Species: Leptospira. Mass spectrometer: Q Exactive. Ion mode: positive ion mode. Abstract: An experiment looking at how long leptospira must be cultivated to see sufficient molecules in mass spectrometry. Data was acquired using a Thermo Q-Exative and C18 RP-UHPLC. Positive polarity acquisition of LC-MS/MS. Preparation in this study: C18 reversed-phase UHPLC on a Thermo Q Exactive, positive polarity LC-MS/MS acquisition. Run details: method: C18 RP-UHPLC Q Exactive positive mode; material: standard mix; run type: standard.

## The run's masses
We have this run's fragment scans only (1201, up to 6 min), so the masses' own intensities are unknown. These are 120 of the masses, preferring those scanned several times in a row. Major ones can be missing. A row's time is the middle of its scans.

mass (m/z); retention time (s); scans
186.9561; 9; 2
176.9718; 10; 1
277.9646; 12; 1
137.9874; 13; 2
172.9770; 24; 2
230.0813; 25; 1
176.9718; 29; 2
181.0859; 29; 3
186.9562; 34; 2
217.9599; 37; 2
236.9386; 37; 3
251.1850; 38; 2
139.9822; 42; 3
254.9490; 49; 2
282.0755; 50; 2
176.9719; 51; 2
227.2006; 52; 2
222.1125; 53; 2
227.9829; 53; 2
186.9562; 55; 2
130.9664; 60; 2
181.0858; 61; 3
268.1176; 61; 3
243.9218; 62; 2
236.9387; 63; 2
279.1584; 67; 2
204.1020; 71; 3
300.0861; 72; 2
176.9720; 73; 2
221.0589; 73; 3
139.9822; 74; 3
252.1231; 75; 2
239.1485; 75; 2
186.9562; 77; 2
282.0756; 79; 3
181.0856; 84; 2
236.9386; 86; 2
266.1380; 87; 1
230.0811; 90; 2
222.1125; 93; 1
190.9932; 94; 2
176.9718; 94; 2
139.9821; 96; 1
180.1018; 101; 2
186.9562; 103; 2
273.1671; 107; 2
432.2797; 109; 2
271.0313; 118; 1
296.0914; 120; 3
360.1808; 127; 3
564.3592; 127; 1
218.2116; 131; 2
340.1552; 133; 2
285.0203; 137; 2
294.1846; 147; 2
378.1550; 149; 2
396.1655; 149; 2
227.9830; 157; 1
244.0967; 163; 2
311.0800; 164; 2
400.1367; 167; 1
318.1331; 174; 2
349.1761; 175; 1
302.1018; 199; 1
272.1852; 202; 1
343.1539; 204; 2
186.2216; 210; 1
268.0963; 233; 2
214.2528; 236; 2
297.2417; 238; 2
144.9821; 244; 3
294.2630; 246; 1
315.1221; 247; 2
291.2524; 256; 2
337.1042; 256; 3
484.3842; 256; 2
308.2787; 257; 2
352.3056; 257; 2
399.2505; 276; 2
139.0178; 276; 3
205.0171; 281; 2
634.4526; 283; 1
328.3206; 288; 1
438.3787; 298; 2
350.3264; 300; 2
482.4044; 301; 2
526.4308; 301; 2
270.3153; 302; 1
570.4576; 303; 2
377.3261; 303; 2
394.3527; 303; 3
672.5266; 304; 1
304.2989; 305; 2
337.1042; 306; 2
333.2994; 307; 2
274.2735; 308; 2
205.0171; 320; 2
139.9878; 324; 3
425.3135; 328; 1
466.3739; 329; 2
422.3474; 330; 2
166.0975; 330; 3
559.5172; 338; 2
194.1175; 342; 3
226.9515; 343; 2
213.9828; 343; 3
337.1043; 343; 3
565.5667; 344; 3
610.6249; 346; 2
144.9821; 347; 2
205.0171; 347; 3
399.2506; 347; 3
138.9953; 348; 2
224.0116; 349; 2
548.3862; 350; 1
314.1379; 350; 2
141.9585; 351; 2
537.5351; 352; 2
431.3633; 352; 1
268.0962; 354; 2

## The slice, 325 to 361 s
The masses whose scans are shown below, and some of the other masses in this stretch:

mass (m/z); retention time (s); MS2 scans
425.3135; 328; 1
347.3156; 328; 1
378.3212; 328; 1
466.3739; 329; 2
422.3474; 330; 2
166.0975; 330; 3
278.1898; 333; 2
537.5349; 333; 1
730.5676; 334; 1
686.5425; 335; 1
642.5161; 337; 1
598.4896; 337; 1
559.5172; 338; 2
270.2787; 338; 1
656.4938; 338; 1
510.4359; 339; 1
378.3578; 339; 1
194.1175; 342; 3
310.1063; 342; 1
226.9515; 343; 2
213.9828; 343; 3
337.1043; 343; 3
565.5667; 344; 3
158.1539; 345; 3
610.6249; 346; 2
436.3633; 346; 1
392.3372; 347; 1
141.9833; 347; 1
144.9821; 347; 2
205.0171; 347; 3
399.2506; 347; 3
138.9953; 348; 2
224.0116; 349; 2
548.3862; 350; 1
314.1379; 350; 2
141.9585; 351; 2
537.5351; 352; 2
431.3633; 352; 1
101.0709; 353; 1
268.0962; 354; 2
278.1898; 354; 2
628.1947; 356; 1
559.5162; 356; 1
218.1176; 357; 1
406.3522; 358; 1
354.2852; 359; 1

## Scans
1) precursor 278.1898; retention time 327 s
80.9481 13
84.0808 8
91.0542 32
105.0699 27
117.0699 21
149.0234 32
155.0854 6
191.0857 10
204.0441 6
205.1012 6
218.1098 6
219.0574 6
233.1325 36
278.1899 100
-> Ion formula C20H24N+; adduct and structure open.
Assigned peaks:
- 278.1899: C20H24N+ precursor
- 233.1325: C18H17+ loss of C2H7N
- 218.1098: C17H14+•
- 205.1012: C16H13+ loss of C4H11N
- 191.0857: C15H11+ loss of C5H13N
- 155.0854: C12H11+
- 117.0699: C9H9+
- 105.0699: C8H9+
- 91.0542: C7H7+
- 84.0808: C5H10N+

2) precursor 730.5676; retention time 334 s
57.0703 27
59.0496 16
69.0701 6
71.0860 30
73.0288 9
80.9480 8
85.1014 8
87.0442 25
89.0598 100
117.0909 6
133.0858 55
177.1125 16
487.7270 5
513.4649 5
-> Ion formula probably C37H80NO12+.
Structure candidates for C37H76O12 [M+NH4]+, most likely first:
- CCCCCCCCCCCCCCCOCCOCCOCCOCCOCCOCCOCCOCCOCCOCCOCCO: 0.50
- something else: 0.50
Assigned peaks:
- 177.1125: C8H17O4+
- 133.0858: C6H13O3+
- 117.0909: C6H13O2+
- 89.0598: C4H9O2+
- 87.0442: C4H7O2+
- 85.1014: C6H13+
- 73.0288: C3H5O2+
- 71.0860: C5H11+
- 69.0701: C5H9+
- 59.0496: C3H7O+
- 57.0703: C4H9+

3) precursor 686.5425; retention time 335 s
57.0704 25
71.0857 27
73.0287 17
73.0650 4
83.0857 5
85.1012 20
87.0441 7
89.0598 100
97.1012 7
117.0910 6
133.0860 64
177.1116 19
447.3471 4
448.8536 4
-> [M+NH4]+ of C35H72O11; a weak lead is CCCCCCCCCCCCCCCOCCOCCOCCOCCOCCOCCOCCOCCOCCOCCO or something close to it. Likely class: Organooxygen compounds.
Structure candidates for C35H72O11 [M+NH4]+, most likely first:
- CCCCCCCCCCCCCCCOCCOCCOCCOCCOCCOCCOCCOCCOCCOCCO: 0.40
- something else: 0.60
Assigned peaks:
- 177.1116: C8H17O4+
- 133.0860: C6H13O3+
- 117.0910: C6H13O2+
- 97.1012: C7H13+
- 89.0598: C4H9O2+
- 87.0441: C4H7O2+
- 85.1012: C6H13+
- 83.0857: C6H11+
- 73.0287: C3H5O2+
- 71.0857: C5H11+
- 57.0704: C4H9+

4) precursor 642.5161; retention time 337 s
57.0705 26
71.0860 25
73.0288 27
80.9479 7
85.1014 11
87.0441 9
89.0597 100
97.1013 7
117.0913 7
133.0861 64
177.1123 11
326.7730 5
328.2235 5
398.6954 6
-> [M+NH4]+ of C33H68O10; a weak lead is CCCCCCCCCCCCCCCOCCOCCOCCOCCOCCOCCOCCOCCOCCO or something close to it. Likely class: Organooxygen compounds.
Assigned peaks:
- 177.1123: C8H17O4+
- 133.0861: C6H13O3+
- 117.0913: C6H13O2+
- 97.1013: C7H13+
- 89.0597: C4H9O2+
- 87.0441: C4H7O2+
- 85.1014: C6H13+
- 73.0288: C3H5O2+
- 71.0860: C5H11+
- 57.0705: C4H9+

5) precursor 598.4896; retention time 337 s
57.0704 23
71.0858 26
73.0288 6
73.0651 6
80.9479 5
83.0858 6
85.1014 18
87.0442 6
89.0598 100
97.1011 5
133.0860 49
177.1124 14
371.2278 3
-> [M+NH4]+ of C31H64O9; a weak lead is CCCCCCCCCCCCCCCOCCOCCOCCOCCOCCOCCOCCOCCO or something close to it. Likely class: Organooxygen compounds.
Assigned peaks:
- 97.1011: C7H13+
- 87.0442: C4H7O2+
- 85.1014: C6H13+
- 83.0858: C6H11+
- 73.0651: C4H9O+
- 73.0288: C3H5O2+
- 71.0858: C5H11+
- 57.0704: C4H9+

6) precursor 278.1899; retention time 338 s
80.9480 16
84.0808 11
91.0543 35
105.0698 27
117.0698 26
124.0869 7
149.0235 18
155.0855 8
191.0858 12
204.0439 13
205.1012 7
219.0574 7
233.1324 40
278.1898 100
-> Ion formula C20H24N+; adduct and structure open. Likely class: Dibenzocycloheptenes.
Assigned peaks:
- 278.1898: C20H24N+ precursor
- 233.1324: C18H17+ loss of C2H7N
- 205.1012: C16H13+ loss of C4H11N
- 191.0858: C15H11+ loss of C5H13N
- 155.0855: C12H11+
- 117.0698: C9H9+
- 105.0698: C8H9+
- 91.0543: C7H7+
- 84.0808: C5H10N+

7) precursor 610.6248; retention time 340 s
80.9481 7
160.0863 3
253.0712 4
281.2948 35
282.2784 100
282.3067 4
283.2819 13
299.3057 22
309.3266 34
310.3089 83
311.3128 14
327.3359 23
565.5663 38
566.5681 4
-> Mass differences fit C2H7N to 565.5663. Ranked ion formulas (unconfirmed): C38H80N3O2+, score 0.51. The first would be C38H79N3O2 as [M+H]+. Under C38H80N3O2+: assigned product ions: 565.5663 C36H73N2O2+, 327.3359 C20H43N2O+, 310.3089 C20H40NO+, 309.3266 C20H41N2+, 299.3057 C18H39N2O+, 282.2784 C18H36NO+, 281.2948 C18H37N2+.

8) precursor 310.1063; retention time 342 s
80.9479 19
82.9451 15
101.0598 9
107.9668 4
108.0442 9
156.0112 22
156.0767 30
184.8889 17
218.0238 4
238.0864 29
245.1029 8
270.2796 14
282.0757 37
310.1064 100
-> Mass differences fit C2H4 to 282.0757. Low-mass fragments fit 156.0767 C6H10N3O2+, 101.0598 C5H9O2+.

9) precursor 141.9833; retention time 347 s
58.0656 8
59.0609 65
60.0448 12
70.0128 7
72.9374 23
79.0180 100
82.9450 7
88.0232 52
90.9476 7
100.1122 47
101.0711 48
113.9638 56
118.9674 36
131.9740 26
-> Low-mass fragments fit 79.0180 C5H3O+.

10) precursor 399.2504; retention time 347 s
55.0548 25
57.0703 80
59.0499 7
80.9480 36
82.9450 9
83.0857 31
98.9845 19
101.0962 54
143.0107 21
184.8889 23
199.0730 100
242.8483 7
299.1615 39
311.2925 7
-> Tri(butoxyethyl)phosphate, CCCCOCCOP(=O)(OCCOCCCC)OCCOCCCC or a close isomer (C18H39O7P, [M+H]+). Likely class: Organic phosphoric acids and derivatives.
Structure candidates for C18H39O7P [M+H]+, most likely first:
- Tri(butoxyethyl)phosphate, CCCCOCCOP(=O)(OCCOCCCC)OCCOCCCC: 0.48
- something else: 0.52
Assigned peaks:
- 299.1615: C12H28O6P+
- 199.0730: C6H16O5P+
- 143.0107: C2H8O5P+
- 101.0962: C6H13O+
- 98.9845: H4O4P+
- 83.0857: C6H11+
- 59.0499: C3H7O+
- 57.0703: C4H9+
- 55.0548: C4H7+

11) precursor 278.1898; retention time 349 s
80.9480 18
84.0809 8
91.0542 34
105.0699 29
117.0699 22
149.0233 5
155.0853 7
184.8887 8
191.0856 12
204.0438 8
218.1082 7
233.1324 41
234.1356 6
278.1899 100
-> Ion formula C20H24N+; adduct and structure open. Likely class: Dibenzocycloheptenes.
Assigned peaks:
- 278.1899: C20H24N+ precursor
- 233.1324: C18H17+ loss of C2H7N
- 218.1082: C17H14+•
- 191.0856: C15H11+ loss of C5H13N
- 155.0853: C12H11+
- 117.0699: C9H9+
- 105.0699: C8H9+
- 91.0542: C7H7+
- 84.0809: C5H10N+

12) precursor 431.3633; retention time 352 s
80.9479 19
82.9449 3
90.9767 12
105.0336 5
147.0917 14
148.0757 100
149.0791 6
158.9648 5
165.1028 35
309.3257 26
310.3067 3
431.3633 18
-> Likely formula C27H46N2O2 ([M+H]+, ion C27H47N2O2+). Likely class: Benzene and substituted derivatives.
Structure candidates for C27H46N2O2 [M+H]+, most likely first:
- CCCCCCCCCCCCCCCCCC(=O)NCCNC(=O)c1ccccc1 (in silico): 0.21
- something else: 0.79
Assigned peaks:
- 431.3633: C27H47N2O2+ precursor
- 309.3257: C20H41N2+
- 165.1028: C9H13N2O+
- 148.0757: C9H10NO+
- 147.0917: C9H11N2+
- 105.0336: C7H5O+

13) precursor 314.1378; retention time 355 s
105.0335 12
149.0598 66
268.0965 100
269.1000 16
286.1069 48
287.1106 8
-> Ion formula C18H20NO4+; adduct and structure open. Likely class: Coumarins and derivatives.
Assigned peaks:
- 286.1069: C16H16NO4+ loss of C2H4
- 268.0965: C16H14NO3+ loss of C2H6O
- 149.0598: C9H9O2+
- 105.0335: C7H5O+

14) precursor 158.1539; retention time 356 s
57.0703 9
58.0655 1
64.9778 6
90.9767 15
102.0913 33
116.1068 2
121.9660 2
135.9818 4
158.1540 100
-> Likely formula C9H19NO ([M+H]+, ion C9H20NO+).
Structure candidates for C9H19NO [M+H]+, most likely first:
- 3-methyl-N-(2-methylpropyl)butanamide, CC(C)CNC(=O)CC(C)C: 0.04
- N,N-dibutylformamide, CCCCN(C=O)CCCC: 0.04
- N-(2-methylpropyl)pentanamide, CCCCC(=O)NCC(C)C: 0.04
- something else: 0.88
Assigned peaks:
- 158.1540: C9H20NO+ precursor
- 116.1068: C6H14NO+ loss of C3H6
- 102.0913: C5H12NO+ loss of C4H8
- 57.0703: C4H9+

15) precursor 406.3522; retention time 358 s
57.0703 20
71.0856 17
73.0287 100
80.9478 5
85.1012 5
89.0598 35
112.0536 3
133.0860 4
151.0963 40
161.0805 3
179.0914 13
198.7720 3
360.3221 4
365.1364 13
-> Likely formula C22H44O5 ([M+NH4]+, ion C22H48NO5+).
Structure candidates for C22H44O5 [M+NH4]+, most likely first:
- CCCCCCCCCCCCCCCOCCOCCOCCOC=O (in silico): 0.16
- something else: 0.84
Assigned peaks:
- 179.0914: C7H15O5+
- 151.0963: C6H15O4+
- 85.1012: C6H13+
- 73.0287: C3H5O2+
- 71.0856: C5H11+
- 57.0703: C4H9+

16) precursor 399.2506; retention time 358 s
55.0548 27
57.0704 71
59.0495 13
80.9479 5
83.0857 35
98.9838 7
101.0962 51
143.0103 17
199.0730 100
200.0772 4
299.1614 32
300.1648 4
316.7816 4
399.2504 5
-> Tri(butoxyethyl)phosphate, CCCCOCCOP(=O)(OCCOCCCC)OCCOCCCC or a close isomer (C18H39O7P, [M+H]+). Likely class: Organic phosphoric acids and derivatives.
Structure candidates for C18H39O7P [M+H]+, most likely first:
- Tri(butoxyethyl)phosphate, CCCCOCCOP(=O)(OCCOCCCC)OCCOCCCC: 0.48
- something else: 0.52
Assigned peaks:
- 399.2504: C18H40O7P+ precursor
- 299.1614: C12H28O6P+
- 199.0730: C6H16O5P+
- 143.0103: C2H8O5P+
- 101.0962: C6H13O+
- 98.9838: H4O4P+
- 83.0857: C6H11+
- 59.0495: C3H7O+
- 57.0704: C4H9+
- 55.0548: C4H7+

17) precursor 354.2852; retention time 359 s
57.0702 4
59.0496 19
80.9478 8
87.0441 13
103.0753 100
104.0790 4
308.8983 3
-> Likely formula C17H36O6 ([M+NH4]+, ion C17H40NO6+). Likely class: Organooxygen compounds.
Structure candidates for C17H36O6 [M+NH4]+, most likely first:
- CCCCOCCOCCOCOCCOCCOCCCC: 0.24
- something else: 0.76
Assigned peaks:
- 103.0753: C5H11O2+
- 87.0441: C4H7O2+
- 59.0496: C3H7O+

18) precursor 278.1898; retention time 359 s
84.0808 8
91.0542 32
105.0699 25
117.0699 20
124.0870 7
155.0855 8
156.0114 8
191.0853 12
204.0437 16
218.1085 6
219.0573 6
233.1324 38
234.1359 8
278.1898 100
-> Ion formula C20H24N+; adduct and structure open. Likely class: Dibenzocycloheptenes.
Assigned peaks:
- 278.1898: C20H24N+ precursor
- 233.1324: C18H17+ loss of C2H7N
- 218.1085: C17H14+•
- 191.0853: C15H11+ loss of C5H13N
- 155.0855: C12H11+
- 117.0699: C9H9+
- 105.0699: C8H9+
- 91.0542: C7H7+
- 84.0808: C5H10N+

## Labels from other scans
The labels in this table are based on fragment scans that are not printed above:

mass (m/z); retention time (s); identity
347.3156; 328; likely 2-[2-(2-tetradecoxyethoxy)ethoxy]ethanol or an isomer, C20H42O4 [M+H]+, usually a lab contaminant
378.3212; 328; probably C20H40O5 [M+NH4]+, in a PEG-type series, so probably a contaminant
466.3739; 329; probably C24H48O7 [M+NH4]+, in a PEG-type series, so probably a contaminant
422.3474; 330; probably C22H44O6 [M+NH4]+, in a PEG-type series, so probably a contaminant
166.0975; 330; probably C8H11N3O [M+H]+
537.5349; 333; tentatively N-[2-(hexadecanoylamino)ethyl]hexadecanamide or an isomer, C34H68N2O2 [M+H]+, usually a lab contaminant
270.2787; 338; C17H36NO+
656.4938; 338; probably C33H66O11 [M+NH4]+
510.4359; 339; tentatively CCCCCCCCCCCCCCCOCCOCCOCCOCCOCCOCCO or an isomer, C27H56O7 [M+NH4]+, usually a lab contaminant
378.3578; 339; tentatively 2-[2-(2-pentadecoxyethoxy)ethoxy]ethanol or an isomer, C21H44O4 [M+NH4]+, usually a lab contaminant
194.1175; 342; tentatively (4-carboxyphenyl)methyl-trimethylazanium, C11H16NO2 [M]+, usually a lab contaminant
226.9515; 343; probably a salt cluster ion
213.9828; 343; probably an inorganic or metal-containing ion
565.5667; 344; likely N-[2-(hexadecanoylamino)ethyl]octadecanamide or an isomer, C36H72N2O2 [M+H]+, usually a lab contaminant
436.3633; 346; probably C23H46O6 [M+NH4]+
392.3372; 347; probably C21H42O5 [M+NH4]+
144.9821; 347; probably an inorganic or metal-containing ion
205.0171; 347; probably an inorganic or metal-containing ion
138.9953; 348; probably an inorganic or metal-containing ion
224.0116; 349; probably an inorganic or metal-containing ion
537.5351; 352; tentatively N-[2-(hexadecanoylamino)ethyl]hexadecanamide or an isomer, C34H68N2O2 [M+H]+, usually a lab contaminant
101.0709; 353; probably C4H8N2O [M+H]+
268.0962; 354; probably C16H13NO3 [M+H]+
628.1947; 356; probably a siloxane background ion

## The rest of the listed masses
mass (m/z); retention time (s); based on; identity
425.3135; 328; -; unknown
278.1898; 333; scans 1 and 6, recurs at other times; C20H24N+ (perhaps background, or a peak's tail)
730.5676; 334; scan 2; tentatively C37H80NO12+
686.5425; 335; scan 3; tentatively CCCCCCCCCCCCCCCOCCOCCOCCOCCOCCOCCOCCOCCOCCOCCO or an isomer, C35H72O11 [M+NH4]+, usually a lab contaminant
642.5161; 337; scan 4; tentatively CCCCCCCCCCCCCCCOCCOCCOCCOCCOCCOCCOCCOCCOCCO or an isomer, C33H68O10 [M+NH4]+, usually a lab contaminant
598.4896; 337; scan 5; tentatively CCCCCCCCCCCCCCCOCCOCCOCCOCCOCCOCCOCCOCCO or an isomer, C31H64O9 [M+NH4]+, usually a lab contaminant
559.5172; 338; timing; probably [M+Na]+ of the molecule that gives 537.5349 (tentatively N-[2-(hexadecanoylamino)ethyl]hexadecanamide or an isomer), usually a lab contaminant
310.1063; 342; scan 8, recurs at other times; unknown (perhaps background, or a peak's tail)
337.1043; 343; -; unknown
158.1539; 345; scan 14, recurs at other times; probably C9H19NO [M+H]+ (perhaps background, or a peak's tail)
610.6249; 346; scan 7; unknown
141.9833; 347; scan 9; unknown
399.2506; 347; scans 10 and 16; Tri(butoxyethyl)phosphate or an isomer, C18H39O7P [M+H]+, usually a lab contaminant
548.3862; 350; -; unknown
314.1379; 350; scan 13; C18H20NO4+
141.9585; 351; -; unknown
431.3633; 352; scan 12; probably C27H46N2O2 [M+H]+
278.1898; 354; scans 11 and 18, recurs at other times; C20H24N+ (perhaps background, or a peak's tail)
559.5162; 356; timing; probably [M+Na]+ of the molecule that gives 537.5351 (tentatively N-[2-(hexadecanoylamino)ethyl]hexadecanamide or an isomer), usually a lab contaminant
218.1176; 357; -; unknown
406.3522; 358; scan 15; probably C22H44O5 [M+NH4]+
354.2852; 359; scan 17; probably C17H36O6 [M+NH4]+

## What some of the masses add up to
- At 333 s, 2 masses probably come from one molecule, tentatively N-[2-(hexadecanoylamino)ethyl]hexadecanamide or an isomer (C34H68N2O2), usually a lab contaminant: 537.5349 [M+H]+ and 559.5172 [M+Na]+.
- At 352 s, 2 masses probably come from one molecule, tentatively N-[2-(hexadecanoylamino)ethyl]hexadecanamide or an isomer (C34H68N2O2), usually a lab contaminant: 537.5351 [M+H]+ and 559.5162 [M+Na]+.